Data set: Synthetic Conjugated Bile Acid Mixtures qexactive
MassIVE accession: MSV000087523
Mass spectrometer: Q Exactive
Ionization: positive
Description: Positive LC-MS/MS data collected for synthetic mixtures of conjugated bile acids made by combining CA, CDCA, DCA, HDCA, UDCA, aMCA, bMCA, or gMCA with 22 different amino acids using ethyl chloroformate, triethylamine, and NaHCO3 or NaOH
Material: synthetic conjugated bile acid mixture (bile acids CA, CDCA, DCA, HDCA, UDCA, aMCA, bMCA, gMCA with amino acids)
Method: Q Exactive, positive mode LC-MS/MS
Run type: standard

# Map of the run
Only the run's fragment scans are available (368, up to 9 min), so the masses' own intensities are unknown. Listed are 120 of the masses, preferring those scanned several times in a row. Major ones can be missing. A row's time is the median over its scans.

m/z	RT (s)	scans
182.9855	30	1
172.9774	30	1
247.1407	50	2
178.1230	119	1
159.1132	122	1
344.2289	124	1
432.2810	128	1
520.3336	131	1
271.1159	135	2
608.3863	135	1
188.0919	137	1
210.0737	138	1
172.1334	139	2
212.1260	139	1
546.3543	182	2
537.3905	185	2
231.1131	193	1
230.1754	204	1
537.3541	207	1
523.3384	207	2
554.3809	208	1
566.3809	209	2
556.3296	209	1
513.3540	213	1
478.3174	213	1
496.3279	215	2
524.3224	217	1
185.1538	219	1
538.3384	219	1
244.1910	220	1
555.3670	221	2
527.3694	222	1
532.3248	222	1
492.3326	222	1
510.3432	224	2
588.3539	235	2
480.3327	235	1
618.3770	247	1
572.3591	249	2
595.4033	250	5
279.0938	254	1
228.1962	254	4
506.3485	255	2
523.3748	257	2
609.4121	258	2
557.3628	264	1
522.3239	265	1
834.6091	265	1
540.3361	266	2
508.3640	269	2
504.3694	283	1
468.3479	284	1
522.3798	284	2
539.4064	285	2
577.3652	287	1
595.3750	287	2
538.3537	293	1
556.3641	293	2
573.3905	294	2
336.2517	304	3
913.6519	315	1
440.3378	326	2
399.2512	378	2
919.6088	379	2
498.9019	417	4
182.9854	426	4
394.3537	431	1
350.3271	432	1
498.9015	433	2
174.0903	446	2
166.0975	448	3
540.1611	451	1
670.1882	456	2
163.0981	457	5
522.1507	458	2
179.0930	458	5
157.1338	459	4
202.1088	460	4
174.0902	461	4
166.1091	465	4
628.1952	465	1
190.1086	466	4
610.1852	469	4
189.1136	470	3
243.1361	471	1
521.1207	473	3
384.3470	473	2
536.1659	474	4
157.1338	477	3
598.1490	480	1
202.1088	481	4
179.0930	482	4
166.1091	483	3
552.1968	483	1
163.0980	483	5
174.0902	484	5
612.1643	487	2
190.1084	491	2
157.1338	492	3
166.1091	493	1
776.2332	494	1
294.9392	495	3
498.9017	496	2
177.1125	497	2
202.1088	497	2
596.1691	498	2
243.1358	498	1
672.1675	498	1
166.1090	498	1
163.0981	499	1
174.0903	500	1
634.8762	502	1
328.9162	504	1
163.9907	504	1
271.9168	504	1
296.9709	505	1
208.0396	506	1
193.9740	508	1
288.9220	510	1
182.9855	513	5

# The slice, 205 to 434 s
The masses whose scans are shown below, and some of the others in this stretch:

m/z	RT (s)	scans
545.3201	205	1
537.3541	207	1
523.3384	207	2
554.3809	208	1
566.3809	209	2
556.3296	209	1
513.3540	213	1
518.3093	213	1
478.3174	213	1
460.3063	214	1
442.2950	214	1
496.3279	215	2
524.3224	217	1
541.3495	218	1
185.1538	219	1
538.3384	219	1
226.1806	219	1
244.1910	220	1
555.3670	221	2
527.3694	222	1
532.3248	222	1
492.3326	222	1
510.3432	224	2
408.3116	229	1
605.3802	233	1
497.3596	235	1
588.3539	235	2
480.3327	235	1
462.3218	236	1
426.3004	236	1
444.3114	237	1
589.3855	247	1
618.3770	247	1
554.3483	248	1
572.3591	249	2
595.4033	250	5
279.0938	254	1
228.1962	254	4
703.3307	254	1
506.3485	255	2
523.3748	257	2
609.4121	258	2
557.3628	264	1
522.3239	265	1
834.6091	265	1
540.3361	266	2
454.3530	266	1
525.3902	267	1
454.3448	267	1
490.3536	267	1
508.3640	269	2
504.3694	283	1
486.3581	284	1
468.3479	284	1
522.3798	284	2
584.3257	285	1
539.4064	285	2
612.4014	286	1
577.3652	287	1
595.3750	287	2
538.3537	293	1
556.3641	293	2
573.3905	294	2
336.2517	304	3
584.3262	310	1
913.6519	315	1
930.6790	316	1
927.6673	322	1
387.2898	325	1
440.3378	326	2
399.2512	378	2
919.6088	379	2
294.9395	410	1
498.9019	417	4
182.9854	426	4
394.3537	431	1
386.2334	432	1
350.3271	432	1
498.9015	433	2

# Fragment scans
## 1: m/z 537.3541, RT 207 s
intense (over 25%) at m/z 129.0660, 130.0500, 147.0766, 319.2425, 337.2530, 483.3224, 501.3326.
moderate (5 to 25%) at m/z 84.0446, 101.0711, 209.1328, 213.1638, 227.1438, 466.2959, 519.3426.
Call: Putatively Gln-CA (C29H48N2O7, [M+H]+): CC(CCC(=O)NC(CCC(N)=O)C(=O)O)C1CCC2C3C(O)CC4CC(O)CCC4(C)C3CC(O)C12C Isomers are not excluded.
Assigned peaks: 84.0446 C4H6NO+ | 101.0711 C4H9N2O+ | 129.0660 C5H9N2O2+ | 130.0500 C5H8NO3+ | 147.0766 C5H11N2O3+ | 209.1328 C16H17+ | 213.1638 C16H21+ | 227.1438 C16H19O+ | 466.2959 C29H40NO4+ | 483.3224 C29H43N2O4+ (loss of 3 H2O) | 501.3326 C29H45N2O5+ (loss of 2 H2O) | 519.3426 C29H47N2O6+ (loss of H2O)

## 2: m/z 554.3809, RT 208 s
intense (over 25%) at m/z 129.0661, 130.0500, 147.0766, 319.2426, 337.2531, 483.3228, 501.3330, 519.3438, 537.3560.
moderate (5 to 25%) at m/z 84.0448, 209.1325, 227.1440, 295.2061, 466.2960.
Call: Elutes with scan 1, and together they fit one molecule, C29H48N2O7, as [M+H]+ there and [M+NH4]+ here. Tentatively Gln-CA, CC(CCC(=O)NC(CCC(N)=O)C(=O)O)C1CCC2C3C(O)CC4CC(O)CCC4(C)C3CC(O)C12C (C29H48N2O7, [M+NH4]+). (p = 0.63). Likely class: Steroids and steroid derivatives.
Assigned peaks: 84.0448 C4H6NO+ | 129.0661 C5H9N2O2+ | 130.0500 C5H8NO3+ | 147.0766 C5H11N2O3+ | 209.1325 C16H17+ | 227.1440 C16H19O+ | 295.2061 C21H27O+ | 483.3228 C29H43N2O4+ | 501.3330 C29H45N2O5+ (loss of 2 H2O + NH3) | 519.3438 C29H47N2O6+ (loss of H2O + NH3)
Candidates for C29H48N2O7 [M+NH4]+, with the chance of each: 0.63 Gln-CA, CC(CCC(=O)NC(CCC(N)=O)C(=O)O)C1CCC2C3C(O)CC4CC(O)CCC4(C)C3CC(O)C12C | 0.37 none of these

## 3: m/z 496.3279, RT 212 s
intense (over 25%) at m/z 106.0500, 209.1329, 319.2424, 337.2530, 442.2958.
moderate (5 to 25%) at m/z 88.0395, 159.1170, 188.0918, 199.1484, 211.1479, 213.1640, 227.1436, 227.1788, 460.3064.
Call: C27H45NO7, seen as [M+H]+. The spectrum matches Ser-CA, CC(CCC(=O)NC(CO)C(=O)O)C1CCC2C3C(O)CC4CC(O)CCC4(C)C3CC(O)C12C (MSI level 2).
Assigned peaks: 88.0395 C3H6NO2+ | 106.0500 C3H8NO3+ | 159.1170 C12H15+ | 188.0918 C8H14NO4+ | 199.1484 C15H19+ | 209.1329 C16H17+ | 211.1479 C16H19+ | 213.1640 C16H21+ | 227.1436 C16H19O+ | 227.1788 C17H23+ | 319.2424 C24H31+ | 337.2530 C24H33O+ | 442.2958 C27H40NO4+ (loss of 3 H2O) | 460.3064 C27H42NO5+ (loss of 2 H2O)

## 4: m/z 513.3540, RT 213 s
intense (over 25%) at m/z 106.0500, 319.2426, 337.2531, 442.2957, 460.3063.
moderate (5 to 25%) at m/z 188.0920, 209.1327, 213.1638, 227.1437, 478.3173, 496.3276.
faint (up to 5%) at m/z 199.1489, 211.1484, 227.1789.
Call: Appears at about the same time as scan 3, and together they fit one molecule, C27H45NO7, as [M+H]+ there and [M+NH4]+ here. [M+NH4]+ of C27H45NO7: Ser-CA, CC(CCC(=O)NC(CO)C(=O)O)C1CCC2C3C(O)CC4CC(O)CCC4(C)C3CC(O)C12C, or an isomer much like it. (p = 0.90).
Assigned peaks: 106.0500 C3H8NO3+ | 188.0920 C8H14NO4+ | 199.1489 C15H19+ | 209.1327 C16H17+ | 211.1484 C16H19+ | 213.1638 C16H21+ | 227.1437 C16H19O+ | 227.1789 C17H23+ | 319.2426 C24H31+ | 337.2531 C24H33O+ | 442.2957 C27H40NO4+ | 460.3063 C27H42NO5+ (loss of 2 H2O + NH3) | 478.3173 C27H44NO6+ (loss of H2O + NH3) | 496.3276 C27H46NO7+ (loss of NH3)
Candidates for C27H45NO7 [M+NH4]+, with the chance of each: 0.47 Ser-CA, CC(CCC(=O)NC(CO)C(=O)O)C1CCC2C3C(O)CC4CC(O)CCC4(C)C3CC(O)C12C | 0.53 none of these

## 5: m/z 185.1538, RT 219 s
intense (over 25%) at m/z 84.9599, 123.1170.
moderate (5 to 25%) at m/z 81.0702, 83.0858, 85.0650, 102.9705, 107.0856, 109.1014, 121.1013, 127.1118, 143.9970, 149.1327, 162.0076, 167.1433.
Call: Likely formula C11H20O2 ([M+H]+, ion C11H21O2+). (p = 0.96).
Assigned peaks: 81.0702 C6H9+ | 83.0858 C6H11+ | 85.0650 C5H9O+ | 107.0856 C8H11+ | 109.1014 C8H13+ (loss of C3H8O2) | 121.1013 C9H13+ | 123.1170 C9H15+ (loss of C2H6O2) | 127.1118 C8H15O+ (loss of C3H6O) | 149.1327 C11H17+ (loss of 2 H2O) | 167.1433 C11H19O+ (loss of H2O)
Candidates for C11H20O2 [M+H]+, with the chance of each: 0.06 delta-Undecalactone, CCCCCCC1CCCC(=O)O1 | 0.05 1-(2-hydroxy-2,6,6-trimethylcyclohexyl)ethanone, CC(=O)C1C(C)(C)CCCC1(C)O | 0.89 none of these

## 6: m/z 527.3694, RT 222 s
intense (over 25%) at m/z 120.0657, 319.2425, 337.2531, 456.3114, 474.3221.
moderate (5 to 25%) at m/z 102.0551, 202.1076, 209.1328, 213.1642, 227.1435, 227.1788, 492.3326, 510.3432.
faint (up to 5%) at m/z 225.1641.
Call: Likely formula C28H47NO7 ([M+NH4]+, ion C28H51N2O7+). (p = 0.99).
Assigned peaks: 102.0551 C4H8NO2+ | 120.0657 C4H10NO3+ | 202.1076 C9H16NO4+ | 209.1328 C16H17+ | 213.1642 C16H21+ | 227.1435 C16H19O+ | 456.3114 C28H42NO4+ | 474.3221 C28H44NO5+ (loss of 2 H2O + NH3) | 492.3326 C28H46NO6+ (loss of H2O + NH3) | 510.3432 C28H48NO7+ (loss of NH3)
Candidates for C28H47NO7 [M+NH4]+, with the chance of each: 0.18 Thr-CA, CC(O)C(NC(=O)CCC(C)C1CCC2C3C(O)CC4CC(O)CCC4(C)C3CC(O)C12C)C(=O)O | 0.10 Thr-bMCA, CC(O)C(NC(=O)CCC(C)C1CCC2C3C(O)C(O)C4CC(O)CCC4(C)C3CCC12C)C(=O)O (in silico) | 0.72 none of these

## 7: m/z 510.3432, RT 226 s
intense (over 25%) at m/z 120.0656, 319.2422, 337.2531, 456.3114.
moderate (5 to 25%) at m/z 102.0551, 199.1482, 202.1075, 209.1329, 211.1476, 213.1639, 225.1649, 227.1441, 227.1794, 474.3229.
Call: Comes out with scan 6, and the two masses fit one molecule, C28H47NO7, as [M+NH4]+ there and [M+H]+ here. Thr-CA, C28H47NO7, [M+H]+, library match (level 2). SMILES CC(O)C(NC(=O)CCC(C)C1CCC2C3C(O)CC4CC(O)CCC4(C)C3CC(O)C12C)C(=O)O.
Assigned peaks: 102.0551 C4H8NO2+ | 120.0656 C4H10NO3+ | 199.1482 C15H19+ | 202.1075 C9H16NO4+ | 209.1329 C16H17+ | 211.1476 C16H19+ | 213.1639 C16H21+ | 225.1649 C17H21+ | 227.1441 C16H19O+ | 227.1794 C17H23+ | 456.3114 C28H42NO4+ (loss of 3 H2O) | 474.3229 C28H44NO5+ (loss of 2 H2O)

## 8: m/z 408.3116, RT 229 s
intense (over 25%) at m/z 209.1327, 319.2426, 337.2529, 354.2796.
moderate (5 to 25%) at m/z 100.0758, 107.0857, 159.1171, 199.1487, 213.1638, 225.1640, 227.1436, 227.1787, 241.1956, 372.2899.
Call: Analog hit: glycocholic acid | CC(CCC(=O)NCC(=O)O)C1CCC2C3C(O)CC4CC(O)CCC4(C)C3CC(O)C12C | [M+H]+ | delta -58.0055 | -C2H2O2. Likely C24H41NO4, observed as [M+H]+. The link is tentative.
Assigned peaks: 100.0758 C5H10NO+ | 107.0857 C8H11+ | 159.1171 C12H15+ | 199.1487 C15H19+ | 209.1327 C16H17+ | 213.1638 C16H21+ | 319.2426 C24H31+ | 337.2529 C24H33O+ | 354.2796 C24H36NO+ (loss of 3 H2O) | 372.2899 C24H38NO2+ (loss of 2 H2O)

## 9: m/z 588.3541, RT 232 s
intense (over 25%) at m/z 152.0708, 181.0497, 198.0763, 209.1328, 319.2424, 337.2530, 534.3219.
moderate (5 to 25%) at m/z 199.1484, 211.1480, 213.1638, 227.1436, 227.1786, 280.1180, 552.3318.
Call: [M+H]+, C33H49NO8, CC(CCC(=O)NC(Cc1ccc(O)c(O)c1)C(=O)O)C1CCC2C3C(O)CC4CC(O)CCC4(C)C3CC(O)C12C, Ldopa-ca [level 2].
Assigned peaks: 152.0708 C8H10NO2+ | 181.0497 C9H9O4+ | 198.0763 C9H12NO4+ | 199.1484 C15H19+ | 209.1328 C16H17+ | 211.1480 C16H19+ | 213.1638 C16H21+ | 227.1436 C16H19O+ | 280.1180 C14H18NO5+ | 319.2424 C24H31+ | 337.2530 C24H33O+ | 534.3219 C33H44NO5+ (loss of 3 H2O) | 552.3318 C33H46NO6+ (loss of 2 H2O)

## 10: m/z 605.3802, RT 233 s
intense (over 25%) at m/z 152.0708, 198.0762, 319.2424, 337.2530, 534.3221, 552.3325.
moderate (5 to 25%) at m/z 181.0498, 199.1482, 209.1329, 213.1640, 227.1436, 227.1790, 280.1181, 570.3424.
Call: Elutes with scan 9, and the two masses fit one molecule, C33H49NO8, as [M+H]+ there and [M+NH4]+ here. [M+NH4]+ of C33H49NO8; probably Ldopa-ca, CC(CCC(=O)NC(Cc1ccc(O)c(O)c1)C(=O)O)C1CCC2C3C(O)CC4CC(O)CCC4(C)C3CC(O)C12C or a near isomer. (p = 0.85).
Assigned peaks: 152.0708 C8H10NO2+ | 181.0498 C9H9O4+ | 198.0762 C9H12NO4+ | 199.1482 C15H19+ | 209.1329 C16H17+ | 213.1640 C16H21+ | 227.1436 C16H19O+ | 227.1790 C17H23+ | 280.1181 C14H18NO5+ | 319.2424 C24H31+ | 337.2530 C24H33O+ | 534.3221 C33H44NO5+ | 552.3325 C33H46NO6+ (loss of 2 H2O + NH3) | 570.3424 C33H48NO7+ (loss of H2O + NH3)
Candidates for C33H49NO8 [M+NH4]+, with the chance of each: 0.28 Ldopa-ca, CC(CCC(=O)NC(Cc1ccc(O)c(O)c1)C(=O)O)C1CCC2C3C(O)CC4CC(O)CCC4(C)C3CC(O)C12C | 0.11 LDOPA-gMCA, CC(CCC(=O)NC(Cc1ccc(O)c(O)c1)C(=O)O)C1CCC2C3C(O)C(O)C4CC(O)CCC4(C)C3CCC12C (in silico) | 0.61 none of these

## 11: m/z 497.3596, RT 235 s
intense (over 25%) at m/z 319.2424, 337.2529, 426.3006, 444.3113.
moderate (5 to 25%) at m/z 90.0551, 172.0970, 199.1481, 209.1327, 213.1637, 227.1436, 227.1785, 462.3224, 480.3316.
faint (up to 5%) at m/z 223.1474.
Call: [M+NH4]+ of C27H45NO6; a weak lead is CC(CCC(=O)NCCC(=O)O)C1CCC2C3C(O)CC4CC(O)CCC4(C)C3CC(O)C12C or something close to it. (p = 0.52).
Assigned peaks: 90.0551 C3H8NO2+ | 172.0970 C8H14NO3+ | 199.1481 C15H19+ | 209.1327 C16H17+ | 213.1637 C16H21+ | 227.1436 C16H19O+ | 319.2424 C24H31+ | 337.2529 C24H33O+ | 426.3006 C27H40NO3+ | 444.3113 C27H42NO4+ (loss of 2 H2O + NH3) | 462.3224 C27H44NO5+ (loss of H2O + NH3) | 480.3316 C27H46NO6+ (loss of NH3)

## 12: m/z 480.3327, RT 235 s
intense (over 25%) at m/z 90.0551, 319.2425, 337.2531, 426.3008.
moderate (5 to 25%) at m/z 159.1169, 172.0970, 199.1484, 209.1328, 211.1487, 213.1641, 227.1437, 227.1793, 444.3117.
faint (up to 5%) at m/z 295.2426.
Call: Appears at about the same time as scan 11, and the two masses fit one molecule, C27H45NO6, as [M+NH4]+ there and [M+H]+ here. From this scan alone: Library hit: Ala-CA; C27H45NO6; [M+H]+; CC(NC(=O)CCC(C)C1CCC2C3C(O)CC4CC(O)CCC4(C)C3CC(O)C12C)C(=O)O.
Assigned peaks: 90.0551 C3H8NO2+ | 159.1169 C12H15+ | 172.0970 C8H14NO3+ | 199.1484 C15H19+ | 209.1328 C16H17+ | 211.1487 C16H19+ | 213.1641 C16H21+ | 227.1437 C16H19O+ | 227.1793 C17H23+ | 319.2425 C24H31+ | 337.2531 C24H33O+ | 426.3008 C27H40NO3+ (loss of 3 H2O) | 444.3117 C27H42NO4+ (loss of 2 H2O)

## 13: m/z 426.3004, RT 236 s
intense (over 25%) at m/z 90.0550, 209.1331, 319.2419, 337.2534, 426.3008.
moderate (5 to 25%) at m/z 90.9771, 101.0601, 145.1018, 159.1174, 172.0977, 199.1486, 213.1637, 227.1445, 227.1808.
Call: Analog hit: Ala-DCA | CC(NC(=O)CCC(C)C1CCC2C3CCC4CC(O)CCC4(C)C3CC(O)C12C)C(=O)O | [M+H-2H2O]+ | delta -2.0157 | -H2. Ion formula C27H40NO3+. The formula is firmer than the structure.
Assigned peaks: 90.0550 C3H8NO2+ | 145.1018 C11H13+ | 159.1174 C12H15+ | 172.0977 C8H14NO3+ | 199.1486 C15H19+ | 209.1331 C16H17+ | 213.1637 C16H21+ | 227.1808 C17H23+ | 319.2419 C24H31+ | 337.2534 C24H33O+ (loss of C3H7NO2) | 426.3008 precursor

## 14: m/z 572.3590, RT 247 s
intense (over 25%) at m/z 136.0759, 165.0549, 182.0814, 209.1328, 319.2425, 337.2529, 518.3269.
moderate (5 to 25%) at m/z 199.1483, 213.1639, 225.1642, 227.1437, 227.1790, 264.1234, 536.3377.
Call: Putatively Tyr-CA (C33H49NO7, [M+H]+): CC(CCC(=O)NC(Cc1ccc(O)cc1)C(=O)O)C1CCC2C3C(O)CC4CC(O)CCC4(C)C3CC(O)C12C.
Assigned peaks: 136.0759 C8H10NO+ tyrosine immonium | 165.0549 C9H9O3+ | 182.0814 C9H12NO3+ | 199.1483 C15H19+ | 209.1328 C16H17+ | 213.1639 C16H21+ | 225.1642 C17H21+ | 227.1437 C16H19O+ | 227.1790 C17H23+ | 264.1234 C14H18NO4+ | 319.2425 C24H31+ | 337.2529 C24H33O+ | 518.3269 C33H44NO4+ (loss of 3 H2O) | 536.3377 C33H46NO5+ (loss of 2 H2O)

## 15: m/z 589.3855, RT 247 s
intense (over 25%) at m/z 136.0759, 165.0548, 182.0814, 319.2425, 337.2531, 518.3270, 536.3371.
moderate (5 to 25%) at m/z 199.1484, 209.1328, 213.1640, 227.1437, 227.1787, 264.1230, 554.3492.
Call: Comes out with scan 14, and together they fit one molecule, C33H49NO7, as [M+H]+ there and [M+NH4]+ here. Tentatively Tyr-CA, CC(CCC(=O)NC(Cc1ccc(O)cc1)C(=O)O)C1CCC2C3C(O)CC4CC(O)CCC4(C)C3CC(O)C12C (C33H49NO7, [M+NH4]+). (p = 0.51).
Assigned peaks: 136.0759 C8H10NO+ | 165.0548 C9H9O3+ | 182.0814 C9H12NO3+ | 199.1484 C15H19+ | 209.1328 C16H17+ | 213.1640 C16H21+ | 227.1437 C16H19O+ | 264.1230 C14H18NO4+ | 319.2425 C24H31+ | 337.2531 C24H33O+ | 518.3270 C33H44NO4+ | 536.3371 C33H46NO5+ (loss of 2 H2O + NH3) | 554.3492 C33H48NO6+ (loss of H2O + NH3)
Candidates for C33H49NO7 [M+NH4]+, with the chance of each: 0.51 Tyr-CA, CC(CCC(=O)NC(Cc1ccc(O)cc1)C(=O)O)C1CCC2C3C(O)CC4CC(O)CCC4(C)C3CC(O)C12C | 0.03 Tyr-aMCA, CC(CCC(=O)NC(Cc1ccc(O)cc1)C(=O)O)C1CCC2C3C(O)C(O)C4CC(O)CCC4(C)C3CCC12C (in silico) | 0.46 none of these

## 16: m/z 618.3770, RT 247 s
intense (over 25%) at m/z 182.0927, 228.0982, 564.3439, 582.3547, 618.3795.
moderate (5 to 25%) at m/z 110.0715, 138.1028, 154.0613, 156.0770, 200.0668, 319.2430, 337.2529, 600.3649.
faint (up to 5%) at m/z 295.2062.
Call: Best ion formula, uncertain: C33H52N3O8+. (p = 0.54).
Assigned peaks: 110.0715 C5H8N3+ | 138.1028 C7H12N3+ | 154.0613 C6H8N3O2+ | 156.0770 C6H10N3O2+ | 182.0927 C8H12N3O2+ | 200.0668 C7H10N3O4+ | 228.0982 C9H14N3O4+ | 295.2062 C21H27O+ | 319.2430 C24H31+ | 337.2529 C24H33O+ | 564.3439 C33H46N3O5+ (loss of 3 H2O) | 582.3547 C33H48N3O6+ (loss of 2 H2O) | 600.3649 C33H50N3O7+ (loss of H2O) | 618.3795 precursor

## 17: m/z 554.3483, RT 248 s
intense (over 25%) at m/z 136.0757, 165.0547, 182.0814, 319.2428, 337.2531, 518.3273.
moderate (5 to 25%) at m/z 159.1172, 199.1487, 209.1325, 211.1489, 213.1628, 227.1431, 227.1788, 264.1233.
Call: Appears at about the same time as scan 14, and the two masses fit one molecule, C33H49NO7, as [M+H]+ there and [M+H-H2O]+ here. Neutral formula C33H49NO7 ([M+H-H2O]+); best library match Tyr-CA, SMILES CC(CCC(=O)NC(Cc1ccc(O)cc1)C(=O)O)C1CCC2C3C(O)CC4CC(O)CCC4(C)C3CC(O)C12C. A positional isomer or stereoisomer could give the same spectrum.
Assigned peaks: 136.0757 C8H10NO+ tyrosine immonium | 159.1172 C12H15+ | 165.0547 C9H9O3+ | 182.0814 C9H12NO3+ | 199.1487 C15H19+ | 209.1325 C16H17+ | 211.1489 C16H19+ | 227.1431 C16H19O+ | 227.1788 C17H23+ | 264.1233 C14H18NO4+ | 319.2428 C24H31+ | 337.2531 C24H33O+ | 518.3273 C33H44NO4+ (loss of 2 H2O)

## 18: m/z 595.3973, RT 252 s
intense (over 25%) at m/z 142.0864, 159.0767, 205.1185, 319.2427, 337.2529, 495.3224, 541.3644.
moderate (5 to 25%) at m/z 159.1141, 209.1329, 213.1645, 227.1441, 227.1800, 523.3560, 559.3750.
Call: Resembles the [M+H]+ spectrum of Ser-CA (CC(CCC(=O)NC(CO)C(=O)O)C1CCC2C3C(O)CC4CC(O)CCC4(C)C3CC(O)C12C, m/z 496.3269); the precursor differs by +C5H9NO. Likely C32H54N2O8, observed as [M+H]+. The link is tentative.
Assigned peaks: 205.1185 C8H17N2O4+ | 209.1329 C16H17+ | 213.1645 C16H21+ | 227.1441 C16H19O+ | 227.1800 C17H23+ | 319.2427 C24H31+ | 541.3644 C32H49N2O5+ (loss of 3 H2O) | 559.3750 C32H51N2O6+ (loss of 2 H2O)

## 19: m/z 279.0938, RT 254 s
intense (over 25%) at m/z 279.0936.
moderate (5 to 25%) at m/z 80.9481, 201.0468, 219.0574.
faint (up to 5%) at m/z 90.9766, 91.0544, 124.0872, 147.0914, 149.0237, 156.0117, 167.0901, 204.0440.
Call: Ion formula C18H16OP+; adduct and structure open. A better scan would help confirm this.

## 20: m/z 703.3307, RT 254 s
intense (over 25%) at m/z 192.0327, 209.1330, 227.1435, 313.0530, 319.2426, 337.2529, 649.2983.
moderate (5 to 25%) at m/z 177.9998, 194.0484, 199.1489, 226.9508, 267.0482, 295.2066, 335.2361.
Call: Precursor loses 3 H2O to 649.2983. Formula: undetermined. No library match.

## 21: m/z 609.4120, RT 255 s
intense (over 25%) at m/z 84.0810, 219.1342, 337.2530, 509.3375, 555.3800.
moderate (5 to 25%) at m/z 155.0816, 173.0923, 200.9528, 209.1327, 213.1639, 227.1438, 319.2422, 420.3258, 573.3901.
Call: Likely formula C33H56N2O8 ([M+H]+, ion C33H57N2O8+). (p = 0.95).
Assigned peaks: 84.0810 C5H10N+ | 155.0816 C7H11N2O2+ | 173.0923 C7H13N2O3+ | 209.1327 C16H17+ | 213.1639 C16H21+ | 219.1342 C9H19N2O4+ | 227.1438 C16H19O+ | 319.2422 C24H31+ | 509.3375 C31H45N2O4+ | 555.3800 C33H51N2O5+ (loss of 3 H2O) | 573.3901 C33H53N2O6+ (loss of 2 H2O)

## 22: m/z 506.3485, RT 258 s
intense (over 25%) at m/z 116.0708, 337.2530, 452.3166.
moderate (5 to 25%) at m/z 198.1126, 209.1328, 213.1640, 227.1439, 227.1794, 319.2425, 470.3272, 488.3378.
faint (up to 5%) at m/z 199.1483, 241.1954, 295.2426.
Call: Ion formula C29H48NO6+; adduct and structure open. (p = 1.00).
Assigned peaks: 116.0708 C5H10NO2+ | 198.1126 C10H16NO3+ | 199.1483 C15H19+ | 209.1328 C16H17+ | 213.1640 C16H21+ | 227.1439 C16H19O+ | 227.1794 C17H23+ | 295.2426 C22H31+ | 452.3166 C29H42NO3+ (loss of 3 H2O) | 470.3272 C29H44NO4+ (loss of 2 H2O) | 488.3378 C29H46NO5+ (loss of H2O)

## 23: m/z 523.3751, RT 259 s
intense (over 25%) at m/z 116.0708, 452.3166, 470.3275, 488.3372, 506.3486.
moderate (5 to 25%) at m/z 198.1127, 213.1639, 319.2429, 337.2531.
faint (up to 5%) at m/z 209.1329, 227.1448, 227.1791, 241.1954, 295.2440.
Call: [M+NH4]+ of Pro-CA (C29H47NO6); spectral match. CC(CCC(=O)N1CCCC1C(=O)O)C1CCC2C3C(O)CC4CC(O)CCC4(C)C3CC(O)C12C.
Assigned peaks: 116.0708 C5H10NO2+ | 198.1127 C10H16NO3+ | 209.1329 C16H17+ | 213.1639 C16H21+ | 227.1791 C17H23+ | 241.1954 C18H25+ | 452.3166 C29H42NO3+ | 470.3275 C29H44NO4+ (loss of 2 H2O + NH3) | 488.3372 C29H46NO5+ (loss of H2O + NH3) | 506.3486 C29H48NO6+ (loss of NH3)

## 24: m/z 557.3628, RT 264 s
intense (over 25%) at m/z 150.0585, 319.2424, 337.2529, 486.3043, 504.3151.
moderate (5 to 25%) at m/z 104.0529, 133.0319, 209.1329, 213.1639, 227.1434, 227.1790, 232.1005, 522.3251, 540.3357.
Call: Likely formula C29H49NO6S ([M+NH4]+, ion C29H53N2O6S+). (p = 0.97).
Assigned peaks: 104.0529 C4H10NS+ | 133.0319 C5H9O2S+ | 150.0585 C5H12NO2S+ | 213.1639 C16H21+ | 227.1434 C16H19O+ | 227.1790 C17H23+ | 232.1005 C10H18NO3S+ | 319.2424 C16H35N2O2S+ | 337.2529 C16H37N2O3S+ | 486.3043 C29H44NO3S+ | 504.3151 C29H46NO4S+ (loss of 2 H2O + NH3) | 522.3251 C29H48NO5S+ (loss of H2O + NH3) | 540.3357 C29H50NO6S+ (loss of NH3)
Candidates for C29H49NO6S [M+NH4]+, with the chance of each: 0.18 Met-bMCA, CSCCC(NC(=O)CCC(C)C1CCC2C3C(O)C(O)C4CC(O)CCC4(C)C3CCC12C)C(=O)O (in silico) | 0.82 none of these

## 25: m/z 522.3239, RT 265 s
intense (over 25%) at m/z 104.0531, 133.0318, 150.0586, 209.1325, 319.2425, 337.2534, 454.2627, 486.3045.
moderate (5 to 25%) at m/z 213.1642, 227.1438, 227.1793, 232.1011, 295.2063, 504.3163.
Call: Comes out with scan 24, and the two masses fit one molecule, C29H49NO6S, as [M+NH4]+ there and [M+H-H2O]+ here. The ion is then C29H48NO5S+.
Assigned peaks: 104.0531 C4H10NS+ | 133.0318 C5H9O2S+ | 150.0586 C5H12NO2S+ | 209.1325 C16H17+ | 213.1642 C16H21+ | 227.1438 C16H19O+ | 227.1793 C17H23+ | 232.1011 C10H18NO3S+ | 295.2063 C21H27O+ | 337.2534 C24H33O+ | 454.2627 C24H40NO5S+ (loss of C5H8) | 486.3045 C29H44NO3S+ (loss of 2 H2O) | 504.3163 C29H46NO4S+ (loss of H2O)
Candidates for C29H47NO5S [M+H]+, with the chance of each: 0.24 7-oxomethioninolithocholic acid, CSCCC(NC(=O)CCC(C)C1CCC2C3C(=O)CC4CC(O)CCC4(C)C3CCC12C)C(=O)O | 0.76 none of these

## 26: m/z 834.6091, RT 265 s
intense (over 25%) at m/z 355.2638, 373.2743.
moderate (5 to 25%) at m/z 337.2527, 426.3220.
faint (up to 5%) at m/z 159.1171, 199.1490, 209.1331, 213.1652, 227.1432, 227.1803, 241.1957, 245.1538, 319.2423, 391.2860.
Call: Ion formula C48H84NO10+; adduct and structure open. (p = 0.95).
Assigned peaks: 337.2527 C24H33O+ | 355.2638 C24H35O2+ | 373.2743 C24H37O3+ | 426.3220 C24H44NO5+

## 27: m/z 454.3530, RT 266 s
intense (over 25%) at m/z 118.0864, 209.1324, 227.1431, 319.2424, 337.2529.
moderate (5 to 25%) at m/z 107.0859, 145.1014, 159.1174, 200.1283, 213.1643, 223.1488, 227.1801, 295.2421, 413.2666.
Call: Best ion formula, uncertain: C26H48NO5+. (p = 0.56).
Assigned peaks: 107.0859 C8H11+ | 145.1014 C11H13+ | 159.1174 C12H15+ | 200.1283 C10H18NO3+ | 209.1324 C16H17+ | 213.1643 C16H21+ | 223.1488 C17H19+ | 227.1431 C16H19O+ | 227.1801 C17H23+ | 337.2529 C24H33O+

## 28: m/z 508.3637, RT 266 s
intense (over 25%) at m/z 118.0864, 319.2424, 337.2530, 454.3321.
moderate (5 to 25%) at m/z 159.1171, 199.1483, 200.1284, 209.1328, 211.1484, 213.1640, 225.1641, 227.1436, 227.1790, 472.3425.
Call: Putatively Val-CA (C29H49NO6, [M+H]+): CC(C)C(NC(=O)CCC(C)C1CCC2C3C(O)CC4CC(O)CCC4(C)C3CC(O)C12C)C(=O)O.
Assigned peaks: 118.0864 C5H12NO2+ | 159.1171 C12H15+ | 199.1483 C15H19+ | 200.1284 C10H18NO3+ | 209.1328 C16H17+ | 211.1484 C16H19+ | 213.1640 C16H21+ | 225.1641 C17H21+ | 227.1436 C16H19O+ | 227.1790 C17H23+ | 454.3321 C29H44NO3+ (loss of 3 H2O) | 472.3425 C29H46NO4+ (loss of 2 H2O)

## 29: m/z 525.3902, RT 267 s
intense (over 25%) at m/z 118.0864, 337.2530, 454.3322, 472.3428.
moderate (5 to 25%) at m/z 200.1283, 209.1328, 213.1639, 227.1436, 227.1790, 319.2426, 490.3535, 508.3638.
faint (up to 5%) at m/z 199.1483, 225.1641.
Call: Elutes with scan 28, and together they fit one molecule, C29H49NO6, as [M+H]+ there and [M+NH4]+ here. So this ion is probably C29H53N2O6+.
Assigned peaks: 118.0864 C5H12NO2+ | 200.1283 C10H18NO3+ | 209.1328 C16H17+ | 213.1639 C16H21+ | 227.1436 C16H19O+ | 227.1790 C17H23+ | 454.3322 C29H44NO3+ | 472.3428 C29H46NO4+ (loss of 2 H2O + NH3) | 490.3535 C29H48NO5+ (loss of H2O + NH3) | 508.3638 C29H50NO6+ (loss of NH3)
Candidates for C29H49NO6 [M+NH4]+, with the chance of each: 0.19 Val-gMCA, CC(C)C(NC(=O)CCC(C)C1CCC2C3C(O)C(O)C4CC(O)CCC4(C)C3CCC12C)C(=O)O (in silico) | 0.81 none of these

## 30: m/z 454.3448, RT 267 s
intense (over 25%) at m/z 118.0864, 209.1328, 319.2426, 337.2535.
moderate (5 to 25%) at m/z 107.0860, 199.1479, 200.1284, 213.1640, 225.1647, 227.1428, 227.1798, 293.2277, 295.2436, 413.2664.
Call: Low-mass fragments fit 118.0864 C5H12NO2+, 107.0860 C8H11+. Ranked ion formulas (unconfirmed): C26H49NO3P+, score 0.10. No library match.

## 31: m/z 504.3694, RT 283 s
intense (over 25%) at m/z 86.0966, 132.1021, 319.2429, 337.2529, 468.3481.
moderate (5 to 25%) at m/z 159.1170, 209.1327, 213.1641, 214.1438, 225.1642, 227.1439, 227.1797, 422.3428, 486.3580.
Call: [M+H-H2O]+ of C30H51NO6; probably Leucocholic acid, CC(C)CC(NC(=O)CCC(C)C1CCC2C3C(O)CC4CC(O)CCC4(C)C3CC(O)C12C)C(=O)O or a near isomer. (p = 0.72).
Assigned peaks: 86.0966 C5H12N+ | 132.1021 C6H14NO2+ | 159.1170 C12H15+ | 209.1327 C16H17+ | 213.1641 C16H21+ | 214.1438 C11H20NO3+ | 225.1642 C17H21+ | 227.1439 C16H19O+ | 227.1797 C17H23+ | 422.3428 C29H44NO+ | 468.3481 C30H46NO3+ (loss of 2 H2O) | 486.3580 C30H48NO4+ (loss of H2O)

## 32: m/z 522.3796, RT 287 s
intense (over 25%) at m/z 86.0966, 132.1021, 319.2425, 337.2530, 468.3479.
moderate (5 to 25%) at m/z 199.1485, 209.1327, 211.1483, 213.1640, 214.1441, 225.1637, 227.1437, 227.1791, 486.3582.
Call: Comes out with scan 31, and the two masses fit one molecule, C30H51NO6, as [M+H-H2O]+ there and [M+H]+ here. [M+H]+ of C30H51NO6: Leucocholic acid, CC(C)CC(NC(=O)CCC(C)C1CCC2C3C(O)CC4CC(O)CCC4(C)C3CC(O)C12C)C(=O)O, or an isomer much like it. (p = 0.95).
Assigned peaks: 86.0966 C5H12N+ | 132.1021 C6H14NO2+ | 199.1485 C15H19+ | 209.1327 C16H17+ | 211.1483 C16H19+ | 213.1640 C16H21+ | 214.1441 C11H20NO3+ | 225.1637 C17H21+ | 227.1437 C16H19O+ | 227.1791 C17H23+ | 468.3479 C30H46NO3+ (loss of 3 H2O) | 486.3582 C30H48NO4+ (loss of 2 H2O)
Candidates for C30H51NO6 [M+H]+, with the chance of each: 0.08 Leucocholic acid, CC(C)CC(NC(=O)CCC(C)C1CCC2C3C(O)CC4CC(O)CCC4(C)C3CC(O)C12C)C(=O)O | 0.06 Ile-CA, CCC(C)C(NC(=O)CCC(C)C1CCC2C3C(O)CC4CC(O)CCC4(C)C3CC(O)C12C)C(=O)O | 0.06 CC(CCC(=O)NCCCCCC(=O)O)C1CCC2C3C(O)CC4CC(O)CCC4(C)C3CC(O)C12C | 0.03 CCC(C)C(NC(=O)CCC(C)C1CCC2C3CC(O)C4CC(O)CCC4(C)C3CC(O)C12C)C(=O)O | 0.03 COC(=O)C(NC(=O)CCC(C)C1CCC2C3C(O)CC4CC(O)CCC4(C)C3CC(O)C12C)C(C)C | 0.74 none of these

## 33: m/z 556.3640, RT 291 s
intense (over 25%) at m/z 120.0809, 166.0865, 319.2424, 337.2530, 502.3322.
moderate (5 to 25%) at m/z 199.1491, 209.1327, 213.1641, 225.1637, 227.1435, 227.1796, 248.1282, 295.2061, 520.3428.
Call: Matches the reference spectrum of Phe-CA. Formula C33H49NO6, ion [M+H]+, structure CC(CCC(=O)NC(Cc1ccccc1)C(=O)O)C1CCC2C3C(O)CC4CC(O)CCC4(C)C3CC(O)C12C.
Assigned peaks: 120.0809 C8H10N+ phenylalanine immonium | 166.0865 C9H12NO2+ | 199.1491 C15H19+ | 209.1327 C16H17+ | 213.1641 C16H21+ | 225.1637 C17H21+ | 227.1435 C16H19O+ | 227.1796 C17H23+ | 248.1282 C14H18NO3+ | 295.2061 C21H27O+ | 319.2424 C24H31+ | 337.2530 C24H33O+ | 502.3322 C33H44NO3+ (loss of 3 H2O) | 520.3428 C33H46NO4+ (loss of 2 H2O)

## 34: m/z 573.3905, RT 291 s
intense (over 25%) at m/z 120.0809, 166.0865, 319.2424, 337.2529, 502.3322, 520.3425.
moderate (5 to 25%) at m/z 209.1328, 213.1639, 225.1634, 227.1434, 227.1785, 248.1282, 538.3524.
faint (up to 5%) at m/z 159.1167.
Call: Elutes with scan 33, and together they fit one molecule, C33H49NO6, as [M+H]+ there and [M+NH4]+ here. So this ion is probably C33H53N2O6+.
Assigned peaks: 120.0809 C8H10N+ | 159.1167 C12H15+ | 166.0865 C9H12NO2+ | 209.1328 C16H17+ | 213.1639 C16H21+ | 225.1634 C17H21+ | 227.1434 C16H19O+ | 248.1282 C14H18NO3+ | 319.2424 C24H31+ | 337.2529 C24H33O+ | 502.3322 C33H44NO3+ | 520.3425 C33H46NO4+ (loss of 2 H2O + NH3) | 538.3524 C33H48NO5+ (loss of H2O + NH3)
Candidates for C33H49NO6 [M+NH4]+, with the chance of each: 0.20 Phe-CA, CC(CCC(=O)NC(Cc1ccccc1)C(=O)O)C1CCC2C3C(O)CC4CC(O)CCC4(C)C3CC(O)C12C | 0.16 Phe-gMCA, CC(CCC(=O)NC(Cc1ccccc1)C(=O)O)C1CCC2C3C(O)C(O)C4CC(O)CCC4(C)C3CCC12C (in silico) | 0.64 none of these

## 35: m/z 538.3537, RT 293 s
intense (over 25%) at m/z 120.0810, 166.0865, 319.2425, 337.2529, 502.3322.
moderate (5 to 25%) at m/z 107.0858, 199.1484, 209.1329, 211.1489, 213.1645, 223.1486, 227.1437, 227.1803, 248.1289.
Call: Appears at about the same time as scan 33, and the two masses fit one molecule, C33H49NO6, as [M+H]+ there and [M+H-H2O]+ here. That would make the ion C33H48NO5+.
Assigned peaks: 107.0858 C8H11+ | 120.0810 C8H10N+ | 166.0865 C9H12NO2+ | 199.1484 C15H19+ | 209.1329 C16H17+ | 211.1489 C16H19+ | 213.1645 C16H21+ | 223.1486 C17H19+ | 227.1437 C16H19O+ | 227.1803 C17H23+ | 248.1289 C14H18NO3+ | 319.2425 C24H31+ | 337.2529 C24H33O+ | 502.3322 C33H44NO3+ (loss of 2 H2O)

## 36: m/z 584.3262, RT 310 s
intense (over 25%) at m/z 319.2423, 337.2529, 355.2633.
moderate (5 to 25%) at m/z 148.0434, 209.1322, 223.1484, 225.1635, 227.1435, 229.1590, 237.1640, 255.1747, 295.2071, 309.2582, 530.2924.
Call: Ion C30H50NO8S+; neutral C30H49NO8S, RDBE 7; structure open.
Assigned peaks: 148.0434 C5H10NO2S+ | 209.1322 C16H17+ | 223.1484 C17H19+ | 225.1635 C17H21+ | 227.1435 C16H19O+ | 229.1590 C16H21O+ | 237.1640 C18H21+ | 255.1747 C18H23O+ | 309.2582 C23H33+ | 319.2423 C24H31+ | 337.2529 C24H33O+ | 355.2633 C24H35O2+ | 530.2924 C27H46O8S+•

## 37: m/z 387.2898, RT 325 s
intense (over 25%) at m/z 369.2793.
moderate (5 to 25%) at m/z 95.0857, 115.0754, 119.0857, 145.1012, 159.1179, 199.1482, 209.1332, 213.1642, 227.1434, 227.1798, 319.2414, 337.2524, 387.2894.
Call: Ion formula C25H39O3+; adduct and structure open. (p = 1.00). Likely class: Steroids and steroid derivatives.
Assigned peaks: 95.0857 C7H11+ | 115.0754 C6H11O2+ | 119.0857 C9H11+ | 145.1012 C11H13+ | 159.1179 C12H15+ | 199.1482 C15H19+ | 209.1332 C16H17+ | 213.1642 C16H21+ | 227.1434 C16H19O+ | 227.1798 C17H23+ | 337.2524 C24H33O+ | 369.2793 C25H37O2+ (loss of H2O) | 387.2894 precursor

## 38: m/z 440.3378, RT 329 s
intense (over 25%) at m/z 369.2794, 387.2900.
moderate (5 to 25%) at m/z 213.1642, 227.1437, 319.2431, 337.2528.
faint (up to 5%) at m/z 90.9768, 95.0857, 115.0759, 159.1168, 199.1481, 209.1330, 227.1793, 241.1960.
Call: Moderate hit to Cholic Acid, Methyl Ester, C(C)(CCC(=O)OC)C1CCC2C3C(O)CC4CC(O)CCC4(C)C3CC(O)C12C; C25H42O5 as [M+NH4]+. The formula is firmer than the structure.
Assigned peaks: 115.0759 C6H11O2+ | 159.1168 C12H15+ | 199.1481 C15H19+ | 209.1330 C16H17+ | 213.1642 C16H21+ | 241.1960 C18H25+ | 337.2528 C24H33O+ | 369.2794 C25H37O2+ | 387.2900 C25H39O3+ (loss of 2 H2O + NH3)

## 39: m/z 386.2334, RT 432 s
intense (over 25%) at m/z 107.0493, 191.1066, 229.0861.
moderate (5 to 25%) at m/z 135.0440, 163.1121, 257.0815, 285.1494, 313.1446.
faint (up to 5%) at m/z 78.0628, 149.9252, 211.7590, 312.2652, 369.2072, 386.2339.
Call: Ion formula C23H32NO4+; adduct and structure open. (p = 0.99).
Assigned peaks: 107.0493 C7H7O+ | 135.0440 C8H7O2+ | 163.1121 C11H15O+ | 191.1066 C12H15O2+ | 229.0861 C14H13O3+ | 257.0815 C15H13O4+ | 285.1494 C18H21O3+ | 313.1446 C19H21O4+ (loss of C4H11N) | 369.2072 C23H29O4+ (loss of NH3) | 386.2339 precursor

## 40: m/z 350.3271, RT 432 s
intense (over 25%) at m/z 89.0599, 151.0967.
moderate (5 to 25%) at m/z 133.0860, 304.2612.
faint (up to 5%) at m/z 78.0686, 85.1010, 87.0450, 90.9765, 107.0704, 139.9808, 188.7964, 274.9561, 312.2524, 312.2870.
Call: Likely formula C19H40O4 ([M+NH4]+, ion C19H44NO4+). (p = 0.94). Likely class: Organooxygen compounds.
Assigned peaks: 151.0967 C6H15O4+
Candidates for C19H40O4 [M+NH4]+, with the chance of each: 0.50 2-[2-(2-tridecoxyethoxy)ethoxy]ethanol, CCCCCCCCCCCCCOCCOCCOCCO | 0.09 2-[2-(2-tridecan-2-yloxyethoxy)ethoxy]ethanol, CCCCCCCCCCCC(C)OCCOCCOCCO | 0.41 none of these

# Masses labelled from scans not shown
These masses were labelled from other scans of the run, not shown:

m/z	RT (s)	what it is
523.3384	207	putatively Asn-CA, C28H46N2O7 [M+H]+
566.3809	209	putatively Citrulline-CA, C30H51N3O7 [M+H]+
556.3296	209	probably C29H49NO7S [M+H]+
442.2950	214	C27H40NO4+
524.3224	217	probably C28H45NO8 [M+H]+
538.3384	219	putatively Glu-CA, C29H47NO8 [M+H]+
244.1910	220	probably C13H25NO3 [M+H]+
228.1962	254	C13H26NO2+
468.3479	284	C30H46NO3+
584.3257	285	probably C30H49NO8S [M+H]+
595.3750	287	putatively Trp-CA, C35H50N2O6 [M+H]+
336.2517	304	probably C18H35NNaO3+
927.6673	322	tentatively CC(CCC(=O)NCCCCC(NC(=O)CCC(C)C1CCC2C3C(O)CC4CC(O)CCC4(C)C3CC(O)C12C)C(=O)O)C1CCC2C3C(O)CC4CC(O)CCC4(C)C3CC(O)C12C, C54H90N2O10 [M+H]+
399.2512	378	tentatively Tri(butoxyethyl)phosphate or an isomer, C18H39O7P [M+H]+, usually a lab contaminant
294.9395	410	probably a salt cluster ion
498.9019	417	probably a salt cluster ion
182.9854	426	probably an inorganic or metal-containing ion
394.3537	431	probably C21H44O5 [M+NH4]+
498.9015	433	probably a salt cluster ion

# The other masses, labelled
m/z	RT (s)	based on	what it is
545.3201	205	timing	probably [M+Na]+ of the molecule that gives 523.3384 (putatively Asn-CA)
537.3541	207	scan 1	putatively Gln-CA, C29H48N2O7 [M+H]+
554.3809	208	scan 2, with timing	probably [M+NH4]+ of the molecule that gives 537.3541 (putatively Gln-CA)
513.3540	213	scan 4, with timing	probably [M+NH4]+ of the molecule that gives 496.3279 (putatively Ser-CA)
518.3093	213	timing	probably [M+Na]+ of the molecule that gives 496.3279 (putatively Ser-CA)
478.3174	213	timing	probably [M+H-H2O]+ of the molecule that gives 496.3279 (putatively Ser-CA)
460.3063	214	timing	probably [M+H-2H2O]+ of the molecule that gives 496.3279 (putatively Ser-CA)
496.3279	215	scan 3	putatively Ser-CA, C27H45NO7 [M+H]+
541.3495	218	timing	probably [M+NH4]+ of the molecule that gives 524.3224 (C28H45NO8)
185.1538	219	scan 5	probably C11H20O2 [M+H]+
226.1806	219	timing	probably [M+H-H2O]+ of the molecule that gives 244.1910 (C13H25NO3)
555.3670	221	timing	probably [M+NH4]+ of the molecule that gives 538.3384 (putatively Glu-CA)
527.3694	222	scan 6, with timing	probably [M+NH4]+ of the molecule that gives 510.3432 (putatively Thr-CA)
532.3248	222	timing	probably [M+Na]+ of the molecule that gives 510.3432 (putatively Thr-CA)
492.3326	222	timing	probably [M+H-H2O]+ of the molecule that gives 510.3432 (putatively Thr-CA)
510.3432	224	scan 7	putatively Thr-CA, C28H47NO7 [M+H]+
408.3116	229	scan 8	probably C24H41NO4 [M+H]+
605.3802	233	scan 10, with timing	probably [M+NH4]+ of the molecule that gives 588.3539 (putatively Ldopa-ca)
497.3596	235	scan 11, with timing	tentatively CC(CCC(=O)NCCC(=O)O)C1CCC2C3C(O)CC4CC(O)CCC4(C)C3CC(O)C12C or an isomer, C27H45NO6 [M+NH4]+, though it may just be [M+NH4]+ of the molecule that gives 480.3327 (putatively Ala-CA)
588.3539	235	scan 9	putatively Ldopa-ca, C33H49NO8 [M+H]+
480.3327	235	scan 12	putatively Ala-CA, C27H45NO6 [M+H]+
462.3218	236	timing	probably [M+H-H2O]+ of the molecule that gives 480.3327 (putatively Ala-CA)
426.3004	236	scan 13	C27H40NO3+
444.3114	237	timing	probably [M+H-2H2O]+ of the molecule that gives 480.3327 (putatively Ala-CA)
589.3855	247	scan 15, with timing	probably [M+NH4]+ of the molecule that gives 572.3591 (putatively Tyr-CA)
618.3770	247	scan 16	tentatively C33H52N3O8+
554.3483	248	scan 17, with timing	probably [M+H-H2O]+ of the molecule that gives 572.3591 (putatively Tyr-CA)
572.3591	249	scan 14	putatively Tyr-CA, C33H49NO7 [M+H]+
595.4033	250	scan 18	probably C32H54N2O8 [M+H]+
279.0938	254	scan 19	probably C18H16OP+
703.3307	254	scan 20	unknown
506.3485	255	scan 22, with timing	probably [M+H]+ of the molecule that gives 523.3748 (putatively Pro-CA)
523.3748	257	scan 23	putatively Pro-CA, C29H47NO6 [M+NH4]+
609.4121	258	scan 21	probably C33H56N2O8 [M+H]+
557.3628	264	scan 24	probably C29H49NO6S [M+NH4]+
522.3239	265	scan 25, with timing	probably [M+H-H2O]+ of the molecule that gives 557.3628 (C29H49NO6S)
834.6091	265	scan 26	C48H84NO10+
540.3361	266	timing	probably [M+H]+ of the molecule that gives 557.3628 (C29H49NO6S)
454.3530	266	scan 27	tentatively C26H48NO5+
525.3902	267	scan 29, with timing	probably [M+NH4]+ of the molecule that gives 508.3640 (putatively Val-CA)
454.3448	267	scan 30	unknown
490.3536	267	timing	probably [M+H-H2O]+ of the molecule that gives 508.3640 (putatively Val-CA)
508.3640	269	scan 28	putatively Val-CA, C29H49NO6 [M+H]+
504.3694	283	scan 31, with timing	probably [M+H-H2O]+ of the molecule that gives 522.3798 (Leucocholic acid or an isomer)
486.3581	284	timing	probably [M+H-2H2O]+ of the molecule that gives 522.3798 (Leucocholic acid or an isomer)
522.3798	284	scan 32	Leucocholic acid or an isomer, C30H51NO6 [M+H]+
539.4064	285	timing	probably [M+NH4]+ of the molecule that gives 522.3798 (Leucocholic acid or an isomer)
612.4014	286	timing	probably [M+NH4]+ of the molecule that gives 595.3750 (putatively Trp-CA)
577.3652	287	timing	probably [M+H-H2O]+ of the molecule that gives 595.3750 (putatively Trp-CA)
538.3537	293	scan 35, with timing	probably [M+H-H2O]+ of the molecule that gives 556.3641 (putatively Phe-CA)
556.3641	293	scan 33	putatively Phe-CA, C33H49NO6 [M+H]+
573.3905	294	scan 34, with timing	probably [M+NH4]+ of the molecule that gives 556.3641 (putatively Phe-CA)
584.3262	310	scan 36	C30H50NO8S+
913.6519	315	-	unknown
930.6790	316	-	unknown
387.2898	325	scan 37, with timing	probably [M+H-2H2O]+ of the molecule that gives 440.3378 (tentatively Cholic Acid, Methyl Ester or an isomer)
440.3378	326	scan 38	tentatively Cholic Acid, Methyl Ester or an isomer, C25H42O5 [M+NH4]+
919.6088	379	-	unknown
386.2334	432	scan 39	C23H32NO4+
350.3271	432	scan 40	probably C19H40O4 [M+NH4]+

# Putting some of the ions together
- At 207 s, 2 masses probably come from one molecule, putatively Gln-CA (C29H48N2O7): 537.3541 [M+H]+ and 554.3809 [M+NH4]+.
- At 207 s, 2 masses probably come from one molecule, putatively Asn-CA (C28H46N2O7): 523.3384 [M+H]+ and 545.3201 [M+Na]+.
- At 215 s, 5 masses probably come from one molecule, putatively Ser-CA (C27H45NO7): 496.3279 [M+H]+, 518.3093 [M+Na]+, 513.3540 [M+NH4]+, 478.3174 [M+H-H2O]+ and 460.3063 [M+H-2H2O]+.
- At 217 s, 2 masses probably come from one molecule, C28H45NO8: 524.3224 [M+H]+ and 541.3495 [M+NH4]+.
- At 219 s, 2 masses probably come from one molecule, putatively Glu-CA (C29H47NO8): 538.3384 [M+H]+ and 555.3670 [M+NH4]+.
- At 220 s, 2 masses probably come from one molecule, C13H25NO3: 244.1910 [M+H]+ and 226.1806 [M+H-H2O]+.
- At 224 s, 4 masses probably come from one molecule, putatively Thr-CA (C28H47NO7): 510.3432 [M+H]+, 532.3248 [M+Na]+, 527.3694 [M+NH4]+ and 492.3326 [M+H-H2O]+.
- At 235 s, 2 masses probably come from one molecule, putatively Ldopa-ca (C33H49NO8): 588.3539 [M+H]+ and 605.3802 [M+NH4]+.
- At 235 s, 3 masses probably come from one molecule, putatively Ala-CA (C27H45NO6): 480.3327 [M+H]+, 462.3218 [M+H-H2O]+ and 444.3114 [M+H-2H2O]+.
- At 249 s, 3 masses probably come from one molecule, putatively Tyr-CA (C33H49NO7): 572.3591 [M+H]+, 589.3855 [M+NH4]+ and 554.3483 [M+H-H2O]+.
- At 257 s, 2 masses probably come from one molecule, putatively Pro-CA (C29H47NO6): 523.3748 [M+NH4]+ and 506.3485 [M+H]+.
- At 264 s, 3 masses probably come from one molecule, C29H49NO6S: 557.3628 [M+NH4]+, 540.3361 [M+H]+ and 522.3239 [M+H-H2O]+.
- At 269 s, 3 masses probably come from one molecule, putatively Val-CA (C29H49NO6): 508.3640 [M+H]+, 525.3902 [M+NH4]+ and 490.3536 [M+H-H2O]+.
- At 284 s, 4 masses probably come from one molecule, Leucocholic acid or an isomer (C30H51NO6): 522.3798 [M+H]+, 539.4064 [M+NH4]+, 504.3694 [M+H-H2O]+ and 486.3581 [M+H-2H2O]+.
- At 287 s, 3 masses probably come from one molecule, putatively Trp-CA (C35H50N2O6): 595.3750 [M+H]+, 612.4014 [M+NH4]+ and 577.3652 [M+H-H2O]+.
- At 293 s, 3 masses probably come from one molecule, putatively Phe-CA (C33H49NO6): 556.3641 [M+H]+, 573.3905 [M+NH4]+ and 538.3537 [M+H-H2O]+.
- At 326 s, 2 masses probably come from one molecule, tentatively Cholic Acid, Methyl Ester or an isomer (C25H42O5): 440.3378 [M+NH4]+ and 387.2898 [M+H-2H2O]+.